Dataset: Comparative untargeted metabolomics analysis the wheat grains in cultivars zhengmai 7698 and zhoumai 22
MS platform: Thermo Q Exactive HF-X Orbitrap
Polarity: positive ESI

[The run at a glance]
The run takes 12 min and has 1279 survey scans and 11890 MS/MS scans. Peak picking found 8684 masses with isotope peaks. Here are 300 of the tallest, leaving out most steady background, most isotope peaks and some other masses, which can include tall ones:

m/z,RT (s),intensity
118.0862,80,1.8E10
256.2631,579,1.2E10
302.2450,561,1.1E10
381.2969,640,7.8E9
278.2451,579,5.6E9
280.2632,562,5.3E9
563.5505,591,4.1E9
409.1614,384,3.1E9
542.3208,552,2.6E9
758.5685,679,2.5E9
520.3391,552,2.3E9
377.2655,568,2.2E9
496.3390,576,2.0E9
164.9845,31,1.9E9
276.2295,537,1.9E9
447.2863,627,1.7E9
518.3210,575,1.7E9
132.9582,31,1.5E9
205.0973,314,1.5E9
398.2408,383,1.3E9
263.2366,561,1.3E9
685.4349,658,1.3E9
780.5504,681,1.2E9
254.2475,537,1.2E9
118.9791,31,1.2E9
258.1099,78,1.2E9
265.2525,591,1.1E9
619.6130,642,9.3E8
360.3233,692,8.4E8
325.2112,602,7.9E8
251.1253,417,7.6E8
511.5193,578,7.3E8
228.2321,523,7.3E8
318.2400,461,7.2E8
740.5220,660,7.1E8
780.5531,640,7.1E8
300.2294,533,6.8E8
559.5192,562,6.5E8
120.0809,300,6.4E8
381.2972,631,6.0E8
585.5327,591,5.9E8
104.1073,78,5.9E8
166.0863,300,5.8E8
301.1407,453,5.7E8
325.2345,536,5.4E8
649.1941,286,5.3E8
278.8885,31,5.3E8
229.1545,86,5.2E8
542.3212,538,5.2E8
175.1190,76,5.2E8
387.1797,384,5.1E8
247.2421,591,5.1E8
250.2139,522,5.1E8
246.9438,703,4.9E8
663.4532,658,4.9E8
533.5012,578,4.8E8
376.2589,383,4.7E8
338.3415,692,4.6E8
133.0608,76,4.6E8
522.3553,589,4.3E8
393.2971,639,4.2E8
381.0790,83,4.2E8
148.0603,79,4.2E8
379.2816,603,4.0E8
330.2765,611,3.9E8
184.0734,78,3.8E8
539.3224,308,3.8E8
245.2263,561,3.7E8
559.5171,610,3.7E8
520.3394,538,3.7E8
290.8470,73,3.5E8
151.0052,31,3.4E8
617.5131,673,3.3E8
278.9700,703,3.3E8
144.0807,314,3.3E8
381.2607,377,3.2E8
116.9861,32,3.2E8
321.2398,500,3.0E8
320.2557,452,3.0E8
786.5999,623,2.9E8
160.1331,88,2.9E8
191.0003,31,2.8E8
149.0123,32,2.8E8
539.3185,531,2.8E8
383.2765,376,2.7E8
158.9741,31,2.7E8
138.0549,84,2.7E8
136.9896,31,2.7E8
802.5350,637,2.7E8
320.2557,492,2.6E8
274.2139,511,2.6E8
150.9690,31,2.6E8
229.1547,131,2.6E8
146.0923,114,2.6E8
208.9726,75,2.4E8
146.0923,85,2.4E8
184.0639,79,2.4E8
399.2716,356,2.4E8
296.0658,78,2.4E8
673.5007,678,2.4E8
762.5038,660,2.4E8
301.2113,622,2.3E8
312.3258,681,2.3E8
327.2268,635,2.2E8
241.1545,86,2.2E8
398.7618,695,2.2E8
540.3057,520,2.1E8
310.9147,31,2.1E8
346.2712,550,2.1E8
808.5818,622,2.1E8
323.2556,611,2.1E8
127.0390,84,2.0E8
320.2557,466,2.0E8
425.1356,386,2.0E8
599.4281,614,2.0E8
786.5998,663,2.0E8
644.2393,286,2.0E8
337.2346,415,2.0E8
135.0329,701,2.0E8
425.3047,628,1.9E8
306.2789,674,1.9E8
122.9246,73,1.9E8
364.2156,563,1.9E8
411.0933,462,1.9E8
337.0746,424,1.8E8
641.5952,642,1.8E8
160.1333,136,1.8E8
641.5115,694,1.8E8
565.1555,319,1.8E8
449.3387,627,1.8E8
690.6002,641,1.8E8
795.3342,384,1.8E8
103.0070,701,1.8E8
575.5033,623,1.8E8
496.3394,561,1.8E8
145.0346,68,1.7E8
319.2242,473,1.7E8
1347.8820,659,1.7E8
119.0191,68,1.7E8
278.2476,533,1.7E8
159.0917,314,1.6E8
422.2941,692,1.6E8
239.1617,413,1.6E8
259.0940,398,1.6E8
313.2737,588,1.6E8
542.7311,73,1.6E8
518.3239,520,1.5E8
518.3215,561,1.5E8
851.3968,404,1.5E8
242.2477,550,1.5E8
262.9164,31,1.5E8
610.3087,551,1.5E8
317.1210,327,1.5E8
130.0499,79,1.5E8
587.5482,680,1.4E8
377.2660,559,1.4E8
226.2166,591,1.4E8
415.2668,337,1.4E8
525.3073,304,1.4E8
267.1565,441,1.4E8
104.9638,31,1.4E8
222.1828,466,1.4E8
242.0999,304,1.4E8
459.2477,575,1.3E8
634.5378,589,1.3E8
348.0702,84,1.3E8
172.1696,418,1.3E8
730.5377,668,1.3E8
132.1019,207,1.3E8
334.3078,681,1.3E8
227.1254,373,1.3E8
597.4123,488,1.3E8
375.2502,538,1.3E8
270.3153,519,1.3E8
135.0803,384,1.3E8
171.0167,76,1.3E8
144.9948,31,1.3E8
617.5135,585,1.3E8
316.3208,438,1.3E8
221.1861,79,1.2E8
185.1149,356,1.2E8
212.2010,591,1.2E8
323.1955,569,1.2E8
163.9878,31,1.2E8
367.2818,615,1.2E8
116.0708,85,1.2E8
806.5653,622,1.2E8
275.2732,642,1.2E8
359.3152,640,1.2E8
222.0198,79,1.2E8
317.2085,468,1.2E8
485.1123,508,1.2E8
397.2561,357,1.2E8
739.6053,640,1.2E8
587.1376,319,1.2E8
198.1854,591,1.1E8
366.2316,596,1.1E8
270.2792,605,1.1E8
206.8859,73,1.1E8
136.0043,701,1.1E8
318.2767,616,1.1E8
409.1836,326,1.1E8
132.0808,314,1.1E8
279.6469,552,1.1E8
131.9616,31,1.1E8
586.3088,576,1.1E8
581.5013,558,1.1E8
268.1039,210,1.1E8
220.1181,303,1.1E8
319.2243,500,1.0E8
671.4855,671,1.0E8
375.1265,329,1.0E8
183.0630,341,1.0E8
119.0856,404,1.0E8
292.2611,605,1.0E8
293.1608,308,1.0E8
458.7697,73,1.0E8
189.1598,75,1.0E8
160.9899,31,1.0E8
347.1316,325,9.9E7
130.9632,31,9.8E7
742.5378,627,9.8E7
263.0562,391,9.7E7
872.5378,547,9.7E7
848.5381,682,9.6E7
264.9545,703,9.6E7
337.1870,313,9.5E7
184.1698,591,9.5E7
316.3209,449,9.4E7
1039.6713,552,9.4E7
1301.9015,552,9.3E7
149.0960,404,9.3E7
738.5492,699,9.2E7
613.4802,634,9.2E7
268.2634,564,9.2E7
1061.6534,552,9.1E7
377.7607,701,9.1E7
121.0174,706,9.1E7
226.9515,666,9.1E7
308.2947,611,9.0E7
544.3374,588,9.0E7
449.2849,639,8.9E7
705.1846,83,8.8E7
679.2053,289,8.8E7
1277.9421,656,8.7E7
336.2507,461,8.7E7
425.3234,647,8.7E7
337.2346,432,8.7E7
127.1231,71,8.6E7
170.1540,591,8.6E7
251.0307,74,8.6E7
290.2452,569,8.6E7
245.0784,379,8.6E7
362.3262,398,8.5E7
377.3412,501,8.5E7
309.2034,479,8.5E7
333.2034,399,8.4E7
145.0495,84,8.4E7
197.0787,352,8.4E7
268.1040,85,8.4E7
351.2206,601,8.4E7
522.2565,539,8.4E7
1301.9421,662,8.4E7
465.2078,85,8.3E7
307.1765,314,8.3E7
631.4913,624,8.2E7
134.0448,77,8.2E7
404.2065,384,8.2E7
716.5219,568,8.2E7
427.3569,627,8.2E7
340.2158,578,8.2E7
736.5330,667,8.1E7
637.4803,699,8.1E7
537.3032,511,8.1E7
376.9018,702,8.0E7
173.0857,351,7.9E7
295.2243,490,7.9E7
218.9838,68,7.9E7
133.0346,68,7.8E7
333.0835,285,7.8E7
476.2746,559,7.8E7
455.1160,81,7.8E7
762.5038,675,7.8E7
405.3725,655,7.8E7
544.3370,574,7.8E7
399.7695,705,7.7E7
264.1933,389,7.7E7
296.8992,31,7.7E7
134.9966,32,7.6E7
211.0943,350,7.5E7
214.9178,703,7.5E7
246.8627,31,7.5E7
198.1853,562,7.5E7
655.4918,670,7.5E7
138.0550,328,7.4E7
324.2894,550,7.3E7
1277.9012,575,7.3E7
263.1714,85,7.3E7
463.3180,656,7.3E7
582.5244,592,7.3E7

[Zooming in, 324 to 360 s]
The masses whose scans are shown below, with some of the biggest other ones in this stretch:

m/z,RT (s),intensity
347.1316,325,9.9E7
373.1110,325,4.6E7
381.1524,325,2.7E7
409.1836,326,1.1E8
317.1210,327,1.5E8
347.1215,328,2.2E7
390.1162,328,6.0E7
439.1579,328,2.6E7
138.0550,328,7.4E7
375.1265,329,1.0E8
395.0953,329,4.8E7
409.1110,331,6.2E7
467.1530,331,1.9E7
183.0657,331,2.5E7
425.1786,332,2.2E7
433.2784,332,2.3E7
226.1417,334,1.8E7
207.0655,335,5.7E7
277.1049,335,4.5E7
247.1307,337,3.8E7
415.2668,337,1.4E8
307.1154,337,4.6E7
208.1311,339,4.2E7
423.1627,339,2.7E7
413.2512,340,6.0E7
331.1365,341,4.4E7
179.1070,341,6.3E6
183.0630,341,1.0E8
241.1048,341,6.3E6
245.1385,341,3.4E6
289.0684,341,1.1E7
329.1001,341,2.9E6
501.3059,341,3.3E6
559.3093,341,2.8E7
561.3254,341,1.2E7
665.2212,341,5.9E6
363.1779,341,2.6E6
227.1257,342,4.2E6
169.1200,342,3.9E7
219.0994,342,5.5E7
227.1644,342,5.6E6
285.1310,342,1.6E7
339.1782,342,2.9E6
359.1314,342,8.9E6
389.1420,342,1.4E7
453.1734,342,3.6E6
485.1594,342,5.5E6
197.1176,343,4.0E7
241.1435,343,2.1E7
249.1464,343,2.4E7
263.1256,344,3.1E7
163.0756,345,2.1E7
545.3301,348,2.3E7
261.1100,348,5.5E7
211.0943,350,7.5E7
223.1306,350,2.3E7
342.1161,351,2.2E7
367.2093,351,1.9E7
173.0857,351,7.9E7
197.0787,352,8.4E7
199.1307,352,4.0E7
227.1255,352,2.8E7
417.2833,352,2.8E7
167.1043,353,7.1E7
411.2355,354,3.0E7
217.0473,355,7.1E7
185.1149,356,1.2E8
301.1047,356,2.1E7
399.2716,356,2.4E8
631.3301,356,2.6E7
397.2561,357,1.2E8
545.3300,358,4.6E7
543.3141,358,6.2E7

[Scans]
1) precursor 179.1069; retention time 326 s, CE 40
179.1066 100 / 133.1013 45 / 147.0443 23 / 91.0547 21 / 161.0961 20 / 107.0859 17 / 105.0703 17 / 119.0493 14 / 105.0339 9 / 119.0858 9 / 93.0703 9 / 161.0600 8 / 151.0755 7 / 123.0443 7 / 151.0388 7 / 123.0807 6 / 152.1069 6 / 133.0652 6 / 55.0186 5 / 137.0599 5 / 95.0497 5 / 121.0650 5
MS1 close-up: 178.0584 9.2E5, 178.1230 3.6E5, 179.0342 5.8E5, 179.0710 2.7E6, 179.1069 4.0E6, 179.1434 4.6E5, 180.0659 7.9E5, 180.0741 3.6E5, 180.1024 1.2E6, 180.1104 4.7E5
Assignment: Ion C11H15O2+, likely [M+H]+ of C11H14O2; structure open. (p = 0.75) The spectrum may be mixed.
Candidates, with the chance of each: 19% Loliolide, CC1(C)CC(O)CC2(C)OC(=O)C=C12 as [M+H-H2O]+; 4% 4a,7-dimethyl-6,8a-dihydro-5H-chromen-2-one, CC1=CC2OC(=O)C=CC2(C)CC1 as [M+H]+; 77% something else
Assigned peaks: 179.1066 = C11H15O2+ precursor; 161.0961 = C11H13O+ (loss of H2O); 151.0755 = C9H11O2+ (loss of C2H4); 137.0599 = C8H9O2+ (loss of C3H6); 133.1013 = C10H13+ (loss of CH2O2); 133.0652 = C9H9O+ (loss of C2H6O); 123.0807 = C8H11O+ (loss of C3H4O); 123.0443 = C7H7O2+ (loss of C4H8); 121.0650 = C8H9O+ (loss of C3H6O); 119.0858 = C9H11+ (loss of C2H4O2); 119.0493 = C8H7O+ (loss of C3H8O); 107.0859 = C8H11+ (loss of C3H4O2); 105.0703 = C8H9+ (loss of C3H6O2); 105.0339 = C7H5O+ (loss of C4H10O); 95.0497 = C6H7O+ (loss of C5H8O); 93.0703 = C7H9+ (loss of C4H6O2); 91.0547 = C7H7+ (loss of C4H8O2); 55.0186 = C3H3O+

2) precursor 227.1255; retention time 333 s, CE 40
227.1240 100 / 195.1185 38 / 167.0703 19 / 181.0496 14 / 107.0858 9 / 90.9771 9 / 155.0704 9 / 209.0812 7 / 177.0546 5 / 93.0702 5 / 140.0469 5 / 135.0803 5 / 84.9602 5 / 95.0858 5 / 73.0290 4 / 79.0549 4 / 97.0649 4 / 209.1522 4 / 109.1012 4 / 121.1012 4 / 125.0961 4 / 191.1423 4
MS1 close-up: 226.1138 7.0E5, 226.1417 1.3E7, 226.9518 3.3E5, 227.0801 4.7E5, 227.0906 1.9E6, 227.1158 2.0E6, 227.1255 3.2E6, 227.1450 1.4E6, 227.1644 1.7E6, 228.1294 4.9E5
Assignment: By mass alone: 73.0290 C3H5O2+. No confident formula. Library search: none. The spectrum may be mixed.

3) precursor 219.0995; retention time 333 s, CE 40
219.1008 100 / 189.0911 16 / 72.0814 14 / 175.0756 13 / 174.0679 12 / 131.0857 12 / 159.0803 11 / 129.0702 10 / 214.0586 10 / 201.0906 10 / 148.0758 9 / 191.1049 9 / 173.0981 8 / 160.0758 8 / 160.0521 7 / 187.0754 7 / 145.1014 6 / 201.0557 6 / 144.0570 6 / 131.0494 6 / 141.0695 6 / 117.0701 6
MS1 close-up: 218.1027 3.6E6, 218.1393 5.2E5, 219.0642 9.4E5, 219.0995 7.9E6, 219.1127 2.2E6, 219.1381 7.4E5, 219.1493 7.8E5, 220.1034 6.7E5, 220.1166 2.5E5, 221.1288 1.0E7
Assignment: The ion is C11H16NaO3+. This ion alone may not settle the call.

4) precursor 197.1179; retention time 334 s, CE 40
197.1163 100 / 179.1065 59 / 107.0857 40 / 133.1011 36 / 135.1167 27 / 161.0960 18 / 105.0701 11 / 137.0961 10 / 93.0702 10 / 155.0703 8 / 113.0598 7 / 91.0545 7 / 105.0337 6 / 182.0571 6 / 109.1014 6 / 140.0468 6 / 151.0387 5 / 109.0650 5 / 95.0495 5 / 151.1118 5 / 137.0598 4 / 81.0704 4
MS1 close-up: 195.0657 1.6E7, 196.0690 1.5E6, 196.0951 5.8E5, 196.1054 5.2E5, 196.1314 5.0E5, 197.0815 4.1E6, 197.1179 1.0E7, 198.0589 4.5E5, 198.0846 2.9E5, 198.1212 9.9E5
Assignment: C11H16O3, seen as [M+H]+. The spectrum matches Loliolide, CC1(C)CC(O)CC2(C)OC(=O)C=C12 (MSI level 2). Regioisomers cannot be ruled out by MS2.
Assigned peaks: 197.1163 = C11H17O3+ precursor; 179.1065 = C11H15O2+ (loss of H2O); 161.0960 = C11H13O+ (loss of 2 H2O); 151.1118 = C10H15O+ (loss of CH2O2); 137.0961 = C9H13O+ (loss of C2H4O2); 137.0598 = C8H9O2+ (loss of C3H8O); 135.1167 = C10H15+ (loss of CH2O3); 133.1011 = C10H13+ (loss of CH2O2 + H2O); 113.0598 = C6H9O2+ (loss of C5H8O); 109.1014 = C8H13+ (loss of C3H4O3); 109.0650 = C7H9O+ (loss of C4H8O2); 107.0857 = C8H11+ (loss of C3H6O3); 105.0701 = C8H9+ (loss of C3H8O3); 95.0495 = C6H7O+; 93.0702 = C7H9+; 91.0545 = C7H7+; 81.0704 = C6H9+

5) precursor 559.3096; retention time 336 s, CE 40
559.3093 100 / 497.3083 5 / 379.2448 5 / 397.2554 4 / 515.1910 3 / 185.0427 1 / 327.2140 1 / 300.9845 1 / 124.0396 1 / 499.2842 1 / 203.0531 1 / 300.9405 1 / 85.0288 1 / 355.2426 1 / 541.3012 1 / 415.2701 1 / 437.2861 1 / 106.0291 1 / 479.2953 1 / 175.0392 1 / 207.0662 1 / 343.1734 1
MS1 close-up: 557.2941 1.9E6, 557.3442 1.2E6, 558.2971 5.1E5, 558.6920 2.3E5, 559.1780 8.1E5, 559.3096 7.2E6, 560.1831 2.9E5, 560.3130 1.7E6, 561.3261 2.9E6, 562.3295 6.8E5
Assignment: Losses from the precursor: H2O to 541.3012. By mass alone: 124.0396 C6H6NO2+, 85.0288 C4H5O2+. No confident formula. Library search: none.

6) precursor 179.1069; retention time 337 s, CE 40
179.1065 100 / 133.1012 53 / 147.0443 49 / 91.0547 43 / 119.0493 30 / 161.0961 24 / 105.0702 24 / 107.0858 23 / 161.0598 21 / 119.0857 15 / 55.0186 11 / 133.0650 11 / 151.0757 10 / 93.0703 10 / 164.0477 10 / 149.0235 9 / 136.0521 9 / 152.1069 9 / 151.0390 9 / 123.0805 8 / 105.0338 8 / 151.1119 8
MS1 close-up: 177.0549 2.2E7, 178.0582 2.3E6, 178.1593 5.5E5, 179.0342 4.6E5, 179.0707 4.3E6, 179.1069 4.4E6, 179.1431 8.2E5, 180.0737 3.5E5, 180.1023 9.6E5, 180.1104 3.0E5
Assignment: The ion is C11H15O2+. (p = 1.00).
Assigned peaks: 179.1065 = C11H15O2+ precursor; 161.0961 = C11H13O+ (loss of H2O); 151.1119 = C10H15O+ (loss of CO); 151.0757 = C9H11O2+ (loss of C2H4); 136.0521 = C8H8O2+•; 133.1012 = C10H13+ (loss of CH2O2); 133.0650 = C9H9O+ (loss of C2H6O); 123.0805 = C8H11O+ (loss of C3H4O); 119.0857 = C9H11+ (loss of C2H4O2); 119.0493 = C8H7O+ (loss of C3H8O); 107.0858 = C8H11+ (loss of C3H4O2); 105.0702 = C8H9+ (loss of C3H6O2); 105.0338 = C7H5O+ (loss of C4H10O); 93.0703 = C7H9+ (loss of C4H6O2); 91.0547 = C7H7+ (loss of C4H8O2); 55.0186 = C3H3O+

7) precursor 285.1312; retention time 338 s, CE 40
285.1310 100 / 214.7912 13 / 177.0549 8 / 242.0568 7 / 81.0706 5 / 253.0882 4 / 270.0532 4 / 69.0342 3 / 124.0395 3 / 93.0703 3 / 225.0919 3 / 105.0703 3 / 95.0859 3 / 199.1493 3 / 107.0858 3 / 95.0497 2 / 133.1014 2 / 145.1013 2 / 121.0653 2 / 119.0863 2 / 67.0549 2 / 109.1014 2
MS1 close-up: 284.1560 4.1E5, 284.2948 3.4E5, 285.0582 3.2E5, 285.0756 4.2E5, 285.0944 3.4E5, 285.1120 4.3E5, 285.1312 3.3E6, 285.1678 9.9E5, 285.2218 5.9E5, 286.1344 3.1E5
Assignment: By mass alone: 145.1013 C11H13+, 133.1014 C10H13+, 124.0395 C6H6NO2+, 121.0653 C8H9O+, 119.0863 C9H11+, 109.1014 C8H13+, 107.0858 C8H11+, 105.0703 C8H9+, 95.0859 C7H11+, 95.0497 C6H7O+, 93.0703 C7H9+, 81.0706 C6H9+, 69.0342 C4H5O+, 67.0549 C5H7+. No confident formula. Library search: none. The spectrum may be mixed.

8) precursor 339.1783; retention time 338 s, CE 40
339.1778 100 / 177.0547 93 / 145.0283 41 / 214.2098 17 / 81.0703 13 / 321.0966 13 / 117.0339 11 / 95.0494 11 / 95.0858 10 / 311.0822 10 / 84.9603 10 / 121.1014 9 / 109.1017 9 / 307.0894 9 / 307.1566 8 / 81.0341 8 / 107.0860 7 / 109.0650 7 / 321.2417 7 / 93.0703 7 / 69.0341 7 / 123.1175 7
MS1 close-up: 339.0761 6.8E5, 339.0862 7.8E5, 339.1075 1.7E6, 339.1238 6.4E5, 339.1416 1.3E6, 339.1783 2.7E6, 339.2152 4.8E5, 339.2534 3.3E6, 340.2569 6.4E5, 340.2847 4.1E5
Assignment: Best ion formula, uncertain: C16H28NaO6+. This ion alone may not settle the call. (p = 0.85) The spectrum may be mixed.
Assigned peaks: 339.1778 = C16H28NaO6+ precursor; 177.0547 = C10H9O3+; 145.0283 = C9H5O2+; 123.1175 = C9H15+; 121.1014 = C9H13+; 117.0339 = C8H5O+; 109.1017 = C8H13+; 109.0650 = C7H9O+; 107.0860 = C8H11+; 95.0858 = C7H11+; 95.0494 = C6H7O+; 93.0703 = C7H9+; 81.0703 = C6H9+; 81.0341 = C5H5O+; 69.0341 = C4H5O+

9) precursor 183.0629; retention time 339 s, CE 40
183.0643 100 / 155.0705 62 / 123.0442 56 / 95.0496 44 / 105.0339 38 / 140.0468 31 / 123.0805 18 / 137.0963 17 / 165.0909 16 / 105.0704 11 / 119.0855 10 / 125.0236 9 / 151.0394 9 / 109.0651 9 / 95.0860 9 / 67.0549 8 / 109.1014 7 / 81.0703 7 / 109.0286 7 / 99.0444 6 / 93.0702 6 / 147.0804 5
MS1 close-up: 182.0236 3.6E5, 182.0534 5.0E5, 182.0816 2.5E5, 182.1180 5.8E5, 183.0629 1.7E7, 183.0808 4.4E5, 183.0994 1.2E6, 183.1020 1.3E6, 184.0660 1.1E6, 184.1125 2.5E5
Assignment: By mass alone: 125.0236 C6H5O3+, 109.0286 C6H5O2+, 99.0444 C5H7O2+, 81.0703 C6H9+, 67.0549 C5H7+. No confident formula. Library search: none.

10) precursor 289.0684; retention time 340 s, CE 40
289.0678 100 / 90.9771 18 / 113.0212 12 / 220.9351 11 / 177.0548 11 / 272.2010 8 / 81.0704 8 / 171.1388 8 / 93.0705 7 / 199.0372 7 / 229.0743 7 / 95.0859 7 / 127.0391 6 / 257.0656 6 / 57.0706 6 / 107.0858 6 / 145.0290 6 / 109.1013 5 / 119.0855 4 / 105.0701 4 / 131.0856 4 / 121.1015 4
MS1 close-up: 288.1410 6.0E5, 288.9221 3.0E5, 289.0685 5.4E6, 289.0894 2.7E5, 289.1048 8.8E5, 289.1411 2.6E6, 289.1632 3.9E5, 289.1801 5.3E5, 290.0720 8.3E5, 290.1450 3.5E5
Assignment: Ion C13H14NaO6+, likely [M+Na]+ of C13H14O6; structure open. (p = 0.79) The spectrum may be mixed.
Assigned peaks: 289.0678 = C13H14NaO6+ precursor; 199.0372 = C10H8NaO3+ (loss of C3H6O3); 177.0548 = C10H9O3+; 145.0290 = C9H5O2+; 131.0856 = C10H11+; 127.0391 = C6H7O3+; 121.1015 = C9H13+; 119.0855 = C9H11+; 113.0212 = C3H6NaO3+; 107.0858 = C8H11+; 105.0701 = C8H9+; 95.0859 = C7H11+; 93.0705 = C7H9+; 81.0704 = C6H9+; 57.0706 = C4H9+

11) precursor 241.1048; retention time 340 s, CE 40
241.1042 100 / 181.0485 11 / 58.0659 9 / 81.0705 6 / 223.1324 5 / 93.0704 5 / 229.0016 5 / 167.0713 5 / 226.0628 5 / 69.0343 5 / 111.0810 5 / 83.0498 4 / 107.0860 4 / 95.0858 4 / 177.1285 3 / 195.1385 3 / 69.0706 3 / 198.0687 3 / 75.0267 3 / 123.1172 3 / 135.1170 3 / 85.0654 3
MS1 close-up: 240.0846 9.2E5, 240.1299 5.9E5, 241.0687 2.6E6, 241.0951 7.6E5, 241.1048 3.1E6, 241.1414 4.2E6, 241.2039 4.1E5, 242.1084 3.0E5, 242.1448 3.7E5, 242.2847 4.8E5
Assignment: By mass alone: 167.0713 C9H11O3+, 111.0810 C7H11O+, 95.0858 C7H11+, 85.0654 C5H9O+, 83.0498 C5H7O+, 81.0705 C6H9+, 69.0706 C5H9+, 69.0343 C4H5O+, 58.0659 C3H8N+. No confident formula. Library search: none. The spectrum may be mixed.

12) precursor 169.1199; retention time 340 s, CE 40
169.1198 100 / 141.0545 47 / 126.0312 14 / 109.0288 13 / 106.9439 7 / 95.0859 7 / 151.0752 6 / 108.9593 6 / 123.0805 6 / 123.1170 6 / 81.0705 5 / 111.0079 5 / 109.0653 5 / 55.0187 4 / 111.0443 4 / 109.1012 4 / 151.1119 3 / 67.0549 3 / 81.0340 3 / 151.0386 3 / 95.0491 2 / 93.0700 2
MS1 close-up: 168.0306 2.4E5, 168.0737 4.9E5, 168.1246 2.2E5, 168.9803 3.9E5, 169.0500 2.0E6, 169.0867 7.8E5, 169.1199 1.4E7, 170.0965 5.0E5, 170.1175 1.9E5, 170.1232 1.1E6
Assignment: By mass alone: 109.0653 C7H9O+, 95.0859 C7H11+, 93.0700 C7H9+. No confident formula. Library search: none.

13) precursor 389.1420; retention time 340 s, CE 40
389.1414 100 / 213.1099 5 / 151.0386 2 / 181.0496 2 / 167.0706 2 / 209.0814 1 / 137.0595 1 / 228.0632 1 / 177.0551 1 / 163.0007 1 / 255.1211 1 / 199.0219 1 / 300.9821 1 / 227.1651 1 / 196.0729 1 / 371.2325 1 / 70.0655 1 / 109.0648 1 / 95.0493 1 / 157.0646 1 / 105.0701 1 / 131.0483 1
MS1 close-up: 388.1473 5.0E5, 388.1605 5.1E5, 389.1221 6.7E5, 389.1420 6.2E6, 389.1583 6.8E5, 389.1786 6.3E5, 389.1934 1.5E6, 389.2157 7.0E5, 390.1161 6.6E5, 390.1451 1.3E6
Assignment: Losses from the precursor: C6H8O6 to 213.1099. By mass alone: 105.0701 C8H9+, 95.0493 C6H7O+, 70.0655 C4H8N+. No confident formula. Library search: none.

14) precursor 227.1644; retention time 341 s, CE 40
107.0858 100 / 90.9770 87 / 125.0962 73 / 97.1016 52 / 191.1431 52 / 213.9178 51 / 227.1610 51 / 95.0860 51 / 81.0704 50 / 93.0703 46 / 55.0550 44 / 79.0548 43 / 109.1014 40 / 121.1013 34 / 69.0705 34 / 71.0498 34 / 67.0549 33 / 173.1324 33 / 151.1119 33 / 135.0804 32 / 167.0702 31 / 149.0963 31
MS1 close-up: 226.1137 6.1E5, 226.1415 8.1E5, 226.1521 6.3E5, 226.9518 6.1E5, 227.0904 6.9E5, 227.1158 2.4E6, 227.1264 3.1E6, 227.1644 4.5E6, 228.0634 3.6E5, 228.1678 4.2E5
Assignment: Ion C13H23O3+, likely [M+H]+ of C13H22O3; structure open. (p = 0.84) The spectrum may be mixed.
Assigned peaks: 191.1431 = C13H19O+ (loss of 2 H2O); 173.1324 = C13H17+ (loss of 3 H2O); 151.1119 = C10H15O+ (loss of C3H8O2); 149.0963 = C10H13O+; 125.0962 = C8H13O+; 121.1013 = C9H13+; 109.1014 = C8H13+; 107.0858 = C8H11+; 97.1016 = C7H13+; 95.0860 = C7H11+; 93.0703 = C7H9+; 81.0704 = C6H9+; 79.0548 = C6H7+; 71.0498 = C4H7O+; 69.0705 = C5H9+; 67.0549 = C5H7+; 55.0550 = C4H7+

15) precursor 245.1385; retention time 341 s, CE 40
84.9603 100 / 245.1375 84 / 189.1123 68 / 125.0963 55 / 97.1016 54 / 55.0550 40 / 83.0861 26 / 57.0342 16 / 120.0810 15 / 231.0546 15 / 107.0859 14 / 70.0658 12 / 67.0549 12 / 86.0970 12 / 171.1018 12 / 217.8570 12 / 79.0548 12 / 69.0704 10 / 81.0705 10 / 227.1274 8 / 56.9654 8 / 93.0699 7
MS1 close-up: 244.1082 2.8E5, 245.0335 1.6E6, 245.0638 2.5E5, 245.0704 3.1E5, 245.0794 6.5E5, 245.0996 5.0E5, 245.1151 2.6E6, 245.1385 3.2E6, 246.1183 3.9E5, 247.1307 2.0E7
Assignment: By mass alone: 125.0963 C8H13O+, 120.0810 C8H10N+, 107.0859 C8H11+, 97.1016 C7H13+, 93.0699 C7H9+, 86.0970 C5H12N+, 83.0861 C6H11+, 81.0705 C6H9+, 79.0548 C6H7+, 70.0658 C4H8N+, 69.0704 C5H9+, 67.0549 C5H7+, 57.0342 C3H5O+, 55.0550 C4H7+. Possible markers: 120.0810 (phenylalanine immonium). No confident formula. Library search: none. The spectrum may be mixed.

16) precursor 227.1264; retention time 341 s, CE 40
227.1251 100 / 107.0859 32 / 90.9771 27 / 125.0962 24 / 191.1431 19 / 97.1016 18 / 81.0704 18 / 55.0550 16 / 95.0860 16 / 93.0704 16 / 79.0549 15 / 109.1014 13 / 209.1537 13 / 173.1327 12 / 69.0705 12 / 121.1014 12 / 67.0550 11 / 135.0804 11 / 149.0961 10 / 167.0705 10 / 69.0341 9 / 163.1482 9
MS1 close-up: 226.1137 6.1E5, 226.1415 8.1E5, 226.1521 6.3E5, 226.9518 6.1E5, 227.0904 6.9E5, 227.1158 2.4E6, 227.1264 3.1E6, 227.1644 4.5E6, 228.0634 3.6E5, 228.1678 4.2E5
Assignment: Ion C10H20NaO4+, likely [M+Na]+ of C10H20O4; structure open. This scan alone may not settle the call. (p = 0.75) The spectrum may be mixed.
Assigned peaks: 227.1251 = C10H20NaO4+ precursor; 149.0961 = C10H13O+; 135.0804 = C9H11O+; 125.0962 = C8H13O+; 121.1014 = C9H13+; 109.1014 = C8H13+; 107.0859 = C8H11+; 97.1016 = C7H13+; 95.0860 = C7H11+; 93.0704 = C7H9+; 81.0704 = C6H9+; 79.0549 = C6H7+; 69.0705 = C5H9+; 69.0341 = C4H5O+; 67.0550 = C5H7+; 55.0550 = C4H7+

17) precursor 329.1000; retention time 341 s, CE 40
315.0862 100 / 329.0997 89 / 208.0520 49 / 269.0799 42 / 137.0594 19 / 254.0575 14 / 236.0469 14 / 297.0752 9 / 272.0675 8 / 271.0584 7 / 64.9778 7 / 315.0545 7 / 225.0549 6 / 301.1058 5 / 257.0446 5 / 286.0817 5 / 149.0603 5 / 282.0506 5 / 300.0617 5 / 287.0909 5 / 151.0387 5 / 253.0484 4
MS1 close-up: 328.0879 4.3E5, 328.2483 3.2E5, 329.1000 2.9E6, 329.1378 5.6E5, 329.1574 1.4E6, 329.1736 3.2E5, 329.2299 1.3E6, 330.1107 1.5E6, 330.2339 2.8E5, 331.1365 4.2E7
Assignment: Losses from the precursor: C2H4O2 to 269.0799. Ranked ion formulas (unconfirmed): C16H18NaO6+ 0.49. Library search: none. The spectrum may be mixed.

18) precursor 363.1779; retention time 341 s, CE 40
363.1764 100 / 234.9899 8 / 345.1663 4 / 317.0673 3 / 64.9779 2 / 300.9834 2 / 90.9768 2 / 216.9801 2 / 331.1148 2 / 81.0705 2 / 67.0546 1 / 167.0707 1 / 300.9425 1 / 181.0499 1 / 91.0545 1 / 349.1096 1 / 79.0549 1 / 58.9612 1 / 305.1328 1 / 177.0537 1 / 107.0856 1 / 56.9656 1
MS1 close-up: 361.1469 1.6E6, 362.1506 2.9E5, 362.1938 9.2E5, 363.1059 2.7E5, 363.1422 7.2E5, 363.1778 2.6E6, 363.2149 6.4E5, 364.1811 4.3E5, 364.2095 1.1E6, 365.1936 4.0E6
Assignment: By mass alone: 107.0856 C8H11+, 91.0545 C7H7+, 81.0705 C6H9+, 79.0549 C6H7+, 67.0546 C5H7+. Possible markers: 91.0545 (benzyl or tropylium). No confident formula. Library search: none.

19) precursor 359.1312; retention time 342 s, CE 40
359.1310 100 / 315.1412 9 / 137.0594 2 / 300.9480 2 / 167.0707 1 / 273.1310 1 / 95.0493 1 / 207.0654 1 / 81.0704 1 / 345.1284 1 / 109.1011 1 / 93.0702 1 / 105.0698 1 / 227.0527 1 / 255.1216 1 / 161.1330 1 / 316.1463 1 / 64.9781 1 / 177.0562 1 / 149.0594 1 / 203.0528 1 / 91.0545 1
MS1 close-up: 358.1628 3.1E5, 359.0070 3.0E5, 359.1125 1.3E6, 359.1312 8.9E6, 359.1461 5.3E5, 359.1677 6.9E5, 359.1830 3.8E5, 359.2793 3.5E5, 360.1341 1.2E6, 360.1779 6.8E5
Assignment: Ion C14H24NaO9+, likely [M+Na]+ of C14H24O9; structure open. (p = 0.96).
Assigned peaks: 359.1310 = C14H24NaO9+ precursor; 315.1412 = C13H24NaO7+ (loss of CO2); 273.1310 = C11H22NaO6+ (loss of C3H2O3); 255.1216 = C11H20NaO5+; 227.0527 = C8H12NaO6+; 207.0654 = C11H11O4+; 203.0528 = C6H12NaO6+; 167.0707 = C9H11O3+; 161.1330 = C12H17+; 149.0594 = C9H9O2+; 137.0594 = C8H9O2+; 109.1011 = C8H13+; 105.0698 = C8H9+; 95.0493 = C6H7O+; 93.0702 = C7H9+; 91.0545 = C7H7+; 81.0704 = C6H9+

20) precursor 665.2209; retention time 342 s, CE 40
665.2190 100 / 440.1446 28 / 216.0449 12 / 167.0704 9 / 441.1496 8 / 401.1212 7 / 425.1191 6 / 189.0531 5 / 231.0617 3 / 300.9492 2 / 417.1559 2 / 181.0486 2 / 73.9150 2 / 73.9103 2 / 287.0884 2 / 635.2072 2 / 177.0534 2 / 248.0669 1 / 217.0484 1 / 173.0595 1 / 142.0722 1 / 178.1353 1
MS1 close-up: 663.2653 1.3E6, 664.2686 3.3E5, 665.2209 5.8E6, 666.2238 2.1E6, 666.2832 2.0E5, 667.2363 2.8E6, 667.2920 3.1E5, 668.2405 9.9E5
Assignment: Ion C33H38NaO13+, likely [M+Na]+ of C33H38O13; structure open. (p = 0.81).
Assigned peaks: 665.2190 = C33H38NaO13+ precursor; 440.1446 = C22H25NaO8+•; 417.1559 = C22H25O8+; 401.1212 = C19H22NaO8+; 287.0884 = C14H16NaO5+; 189.0531 = C9H10NaO3+; 177.0534 = C8H10NaO3+; 173.0595 = C11H9O2+; 167.0704 = C9H11O3+

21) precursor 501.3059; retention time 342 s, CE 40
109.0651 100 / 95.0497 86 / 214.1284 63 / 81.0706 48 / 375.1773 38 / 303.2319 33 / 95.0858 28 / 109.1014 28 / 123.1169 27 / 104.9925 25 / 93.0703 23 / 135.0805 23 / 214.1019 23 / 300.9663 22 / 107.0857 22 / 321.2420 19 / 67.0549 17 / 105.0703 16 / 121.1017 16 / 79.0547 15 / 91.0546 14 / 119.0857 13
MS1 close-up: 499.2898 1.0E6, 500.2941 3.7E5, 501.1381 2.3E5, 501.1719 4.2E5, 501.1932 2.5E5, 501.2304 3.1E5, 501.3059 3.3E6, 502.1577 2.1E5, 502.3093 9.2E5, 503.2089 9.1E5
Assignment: Ion C26H45O9+, likely [M+H]+ of C26H44O9; structure open. (p = 0.85).
Assigned peaks: 321.2420 = C20H33O3+; 303.2319 = C20H31O2+; 135.0805 = C9H11O+; 123.1169 = C9H15+; 121.1017 = C9H13+; 119.0857 = C9H11+; 109.1014 = C8H13+; 109.0651 = C7H9O+; 107.0857 = C8H11+; 105.0703 = C8H9+; 95.0858 = C7H11+; 95.0497 = C6H7O+; 93.0703 = C7H9+; 91.0546 = C7H7+; 81.0706 = C6H9+; 79.0547 = C6H7+; 67.0549 = C5H7+

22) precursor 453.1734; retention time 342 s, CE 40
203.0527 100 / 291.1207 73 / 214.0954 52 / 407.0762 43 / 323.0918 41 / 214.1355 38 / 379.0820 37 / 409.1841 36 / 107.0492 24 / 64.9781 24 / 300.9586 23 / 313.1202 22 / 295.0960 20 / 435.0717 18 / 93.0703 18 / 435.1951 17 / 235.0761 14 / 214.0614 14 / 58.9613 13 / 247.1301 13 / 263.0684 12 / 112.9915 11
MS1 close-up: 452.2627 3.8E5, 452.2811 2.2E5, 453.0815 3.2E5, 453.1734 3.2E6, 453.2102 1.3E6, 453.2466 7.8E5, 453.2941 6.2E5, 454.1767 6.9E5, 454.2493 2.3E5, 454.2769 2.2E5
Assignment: Losses from the precursor: CO2 to 409.1841, C6H10O5 to 291.1207. By mass alone: 107.0492 C7H7O+, 93.0703 C7H9+. No confident formula. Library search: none.

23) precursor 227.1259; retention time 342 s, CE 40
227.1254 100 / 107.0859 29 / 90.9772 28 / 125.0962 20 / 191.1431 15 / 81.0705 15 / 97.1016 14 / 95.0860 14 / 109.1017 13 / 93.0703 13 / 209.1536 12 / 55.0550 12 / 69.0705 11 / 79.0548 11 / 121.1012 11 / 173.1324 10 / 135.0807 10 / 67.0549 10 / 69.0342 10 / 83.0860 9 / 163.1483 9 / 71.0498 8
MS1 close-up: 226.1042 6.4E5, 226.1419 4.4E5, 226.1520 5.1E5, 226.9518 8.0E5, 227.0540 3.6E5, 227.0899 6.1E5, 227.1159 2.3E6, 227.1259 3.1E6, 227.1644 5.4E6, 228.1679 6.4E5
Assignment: Ion C10H20NaO4+, likely [M+Na]+ of C10H20O4; structure open. This scan alone may not settle the call. (p = 0.75) The spectrum may be mixed.
Assigned peaks: 227.1254 = C10H20NaO4+ precursor; 135.0807 = C9H11O+; 125.0962 = C8H13O+; 121.1012 = C9H13+; 109.1017 = C8H13+; 107.0859 = C8H11+; 97.1016 = C7H13+; 95.0860 = C7H11+; 93.0703 = C7H9+; 83.0860 = C6H11+; 81.0705 = C6H9+; 79.0548 = C6H7+; 71.0498 = C4H7O+; 69.0705 = C5H9+; 69.0342 = C4H5O+; 67.0549 = C5H7+; 55.0550 = C4H7+

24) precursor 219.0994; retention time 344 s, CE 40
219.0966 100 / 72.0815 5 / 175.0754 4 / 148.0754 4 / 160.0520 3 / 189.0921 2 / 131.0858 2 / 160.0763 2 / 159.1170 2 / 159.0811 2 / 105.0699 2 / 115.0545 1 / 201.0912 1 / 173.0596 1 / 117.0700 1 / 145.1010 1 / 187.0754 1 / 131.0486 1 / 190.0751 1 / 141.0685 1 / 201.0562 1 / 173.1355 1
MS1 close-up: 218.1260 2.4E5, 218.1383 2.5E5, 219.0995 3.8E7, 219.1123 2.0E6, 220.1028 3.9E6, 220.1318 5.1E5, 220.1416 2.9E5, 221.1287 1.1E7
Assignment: Comes out with scan 4, and the two masses fit one molecule, C11H16O3, as [M+H]+ there and [M+Na]+ here. From this scan alone: By mass alone: 105.0699 C8H9+, 72.0815 C4H10N+. No confident formula. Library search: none.

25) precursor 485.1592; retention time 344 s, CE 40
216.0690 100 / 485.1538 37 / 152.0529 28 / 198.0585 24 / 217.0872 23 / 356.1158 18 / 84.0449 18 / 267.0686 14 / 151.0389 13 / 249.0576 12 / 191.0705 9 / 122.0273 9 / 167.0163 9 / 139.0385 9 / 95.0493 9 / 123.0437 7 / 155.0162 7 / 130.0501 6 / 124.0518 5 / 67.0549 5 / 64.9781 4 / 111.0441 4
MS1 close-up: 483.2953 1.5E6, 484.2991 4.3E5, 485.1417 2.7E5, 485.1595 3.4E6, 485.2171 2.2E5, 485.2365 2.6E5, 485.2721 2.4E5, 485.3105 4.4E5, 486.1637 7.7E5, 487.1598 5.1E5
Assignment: By mass alone: 130.0501 C5H8NO3+, 95.0493 C6H7O+, 84.0449 C4H6NO+. Possible markers: 84.0449 (glutamate or glutamine fragment). Ranked ion formulas (unconfirmed): C21H29N2O9S+ 0.27. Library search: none.

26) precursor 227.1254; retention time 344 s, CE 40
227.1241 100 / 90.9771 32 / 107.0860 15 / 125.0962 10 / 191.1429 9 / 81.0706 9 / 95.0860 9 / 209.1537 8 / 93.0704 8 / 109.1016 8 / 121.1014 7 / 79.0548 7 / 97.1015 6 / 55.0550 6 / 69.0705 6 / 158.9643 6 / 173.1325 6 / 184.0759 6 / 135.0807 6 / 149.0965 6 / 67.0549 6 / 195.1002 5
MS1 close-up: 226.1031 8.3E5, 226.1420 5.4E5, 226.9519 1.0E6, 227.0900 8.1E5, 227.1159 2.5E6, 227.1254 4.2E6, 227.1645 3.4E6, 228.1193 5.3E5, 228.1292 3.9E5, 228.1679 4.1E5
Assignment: By mass alone: 97.1015 C7H13+, 69.0705 C5H9+, 55.0550 C4H7+. No confident formula. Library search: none. The spectrum may be mixed.

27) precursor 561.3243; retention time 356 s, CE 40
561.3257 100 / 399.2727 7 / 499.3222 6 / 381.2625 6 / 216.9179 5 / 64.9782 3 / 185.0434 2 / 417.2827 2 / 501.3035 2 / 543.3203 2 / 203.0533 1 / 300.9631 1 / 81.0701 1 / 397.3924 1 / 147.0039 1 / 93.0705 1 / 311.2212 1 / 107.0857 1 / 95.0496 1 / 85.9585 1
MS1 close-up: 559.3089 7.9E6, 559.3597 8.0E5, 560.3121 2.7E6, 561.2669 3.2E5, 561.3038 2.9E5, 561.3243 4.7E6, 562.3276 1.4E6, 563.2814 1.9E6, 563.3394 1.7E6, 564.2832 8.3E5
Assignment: Ion C26H50NaO11+, likely [M+Na]+ of C26H50O11; structure open. (p = 0.92).
Assigned peaks: 561.3257 = C26H50NaO11+ precursor; 501.3035 = C24H46NaO9+ (loss of C2H4O2); 417.2827 = C20H42NaO7+; 399.2727 = C20H40NaO6+; 381.2625 = C20H38NaO5+; 203.0533 = C6H12NaO6+; 185.0434 = C6H10NaO5+; 107.0857 = C8H11+; 95.0496 = C6H7O+; 93.0705 = C7H9+; 81.0701 = C6H9+

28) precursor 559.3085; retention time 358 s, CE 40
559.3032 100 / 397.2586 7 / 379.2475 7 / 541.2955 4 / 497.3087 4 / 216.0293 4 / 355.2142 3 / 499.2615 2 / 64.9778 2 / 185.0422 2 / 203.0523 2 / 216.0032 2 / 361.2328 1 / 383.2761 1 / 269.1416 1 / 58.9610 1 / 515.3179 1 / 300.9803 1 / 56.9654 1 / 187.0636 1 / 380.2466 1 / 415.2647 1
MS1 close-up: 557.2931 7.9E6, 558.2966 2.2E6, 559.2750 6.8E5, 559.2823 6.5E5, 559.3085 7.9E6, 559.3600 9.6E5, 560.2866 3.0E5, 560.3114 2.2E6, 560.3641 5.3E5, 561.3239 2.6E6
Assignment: Losses from the precursor: C6H8O6 to 383.2761, C6H12O6 to 379.2475. No confident formula. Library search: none.

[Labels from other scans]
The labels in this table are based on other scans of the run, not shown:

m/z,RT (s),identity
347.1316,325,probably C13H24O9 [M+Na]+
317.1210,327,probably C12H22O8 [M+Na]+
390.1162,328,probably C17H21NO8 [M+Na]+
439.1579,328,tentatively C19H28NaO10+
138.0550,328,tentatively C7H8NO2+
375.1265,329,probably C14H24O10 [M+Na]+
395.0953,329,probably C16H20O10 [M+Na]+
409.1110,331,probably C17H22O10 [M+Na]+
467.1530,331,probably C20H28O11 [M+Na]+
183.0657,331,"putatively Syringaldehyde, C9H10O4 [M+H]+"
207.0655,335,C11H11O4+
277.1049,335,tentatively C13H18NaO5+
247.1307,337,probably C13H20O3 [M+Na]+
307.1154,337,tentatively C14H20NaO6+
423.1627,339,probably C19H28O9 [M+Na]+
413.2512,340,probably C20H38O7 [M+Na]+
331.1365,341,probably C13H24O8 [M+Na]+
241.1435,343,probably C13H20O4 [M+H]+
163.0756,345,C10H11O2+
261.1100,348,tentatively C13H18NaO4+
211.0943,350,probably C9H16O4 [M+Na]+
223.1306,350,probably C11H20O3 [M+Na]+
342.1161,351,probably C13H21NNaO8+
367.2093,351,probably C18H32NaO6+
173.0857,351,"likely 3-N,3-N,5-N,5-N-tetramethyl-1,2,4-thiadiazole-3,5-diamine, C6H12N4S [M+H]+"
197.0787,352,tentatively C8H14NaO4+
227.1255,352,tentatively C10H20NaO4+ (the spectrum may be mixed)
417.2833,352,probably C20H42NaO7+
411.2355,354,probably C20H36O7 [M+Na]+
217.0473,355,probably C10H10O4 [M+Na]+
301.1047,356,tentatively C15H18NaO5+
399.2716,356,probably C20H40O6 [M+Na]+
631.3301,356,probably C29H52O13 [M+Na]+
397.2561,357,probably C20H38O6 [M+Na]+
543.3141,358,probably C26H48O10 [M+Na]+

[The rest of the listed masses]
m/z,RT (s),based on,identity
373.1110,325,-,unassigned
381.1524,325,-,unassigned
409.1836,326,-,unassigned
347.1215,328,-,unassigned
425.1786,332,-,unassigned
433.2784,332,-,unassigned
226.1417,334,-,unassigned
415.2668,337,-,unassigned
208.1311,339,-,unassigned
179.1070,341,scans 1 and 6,probably C11H14O2 [M+H]+ (the spectrum may be mixed)
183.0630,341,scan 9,unassigned
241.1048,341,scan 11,unassigned
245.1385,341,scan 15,unassigned
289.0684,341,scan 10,probably C13H14O6 [M+Na]+ (the spectrum may be mixed)
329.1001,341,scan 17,unassigned
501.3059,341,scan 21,probably C26H44O9 [M+H]+
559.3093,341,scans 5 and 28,unassigned
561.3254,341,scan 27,probably C26H50O11 [M+Na]+
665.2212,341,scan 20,probably C33H38O13 [M+Na]+
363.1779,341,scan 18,unassigned
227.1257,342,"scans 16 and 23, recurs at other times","probably C10H20O4 [M+Na]+ (the spectrum may be mixed) (perhaps background, or a peak's tail)"
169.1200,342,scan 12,unassigned
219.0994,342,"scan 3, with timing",probably [M+Na]+ of the molecule that gives 197.1176 (putatively Loliolide)
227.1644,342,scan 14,probably C13H22O3 [M+H]+ (the spectrum may be mixed)
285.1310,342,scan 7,unassigned
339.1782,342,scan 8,tentatively C16H28NaO6+ (the spectrum may be mixed)
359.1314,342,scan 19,probably C14H24O9 [M+Na]+
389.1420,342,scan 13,unassigned
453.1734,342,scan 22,unassigned
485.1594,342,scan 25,unassigned
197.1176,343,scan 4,"putatively Loliolide, C11H16O3 [M+H]+"
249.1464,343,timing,probably [M+Na]+ of the molecule that gives 227.1644 (C13H22O3)
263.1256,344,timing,probably [M+Na]+ of the molecule that gives 241.1435 (C13H20O4)
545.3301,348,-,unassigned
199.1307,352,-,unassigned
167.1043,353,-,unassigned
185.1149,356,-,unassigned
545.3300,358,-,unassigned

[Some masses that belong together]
- At 342 s, 2 masses probably come from one molecule, C13H22O3: 227.1644 [M+H]+ and 249.1464 [M+Na]+.
- At 343 s, 2 masses probably come from one molecule, putatively Loliolide (C11H16O3): 197.1176 [M+H]+ and 219.0994 [M+Na]+.
- At 343 s, 2 masses probably come from one molecule, C13H20O4: 241.1435 [M+H]+ and 263.1256 [M+Na]+.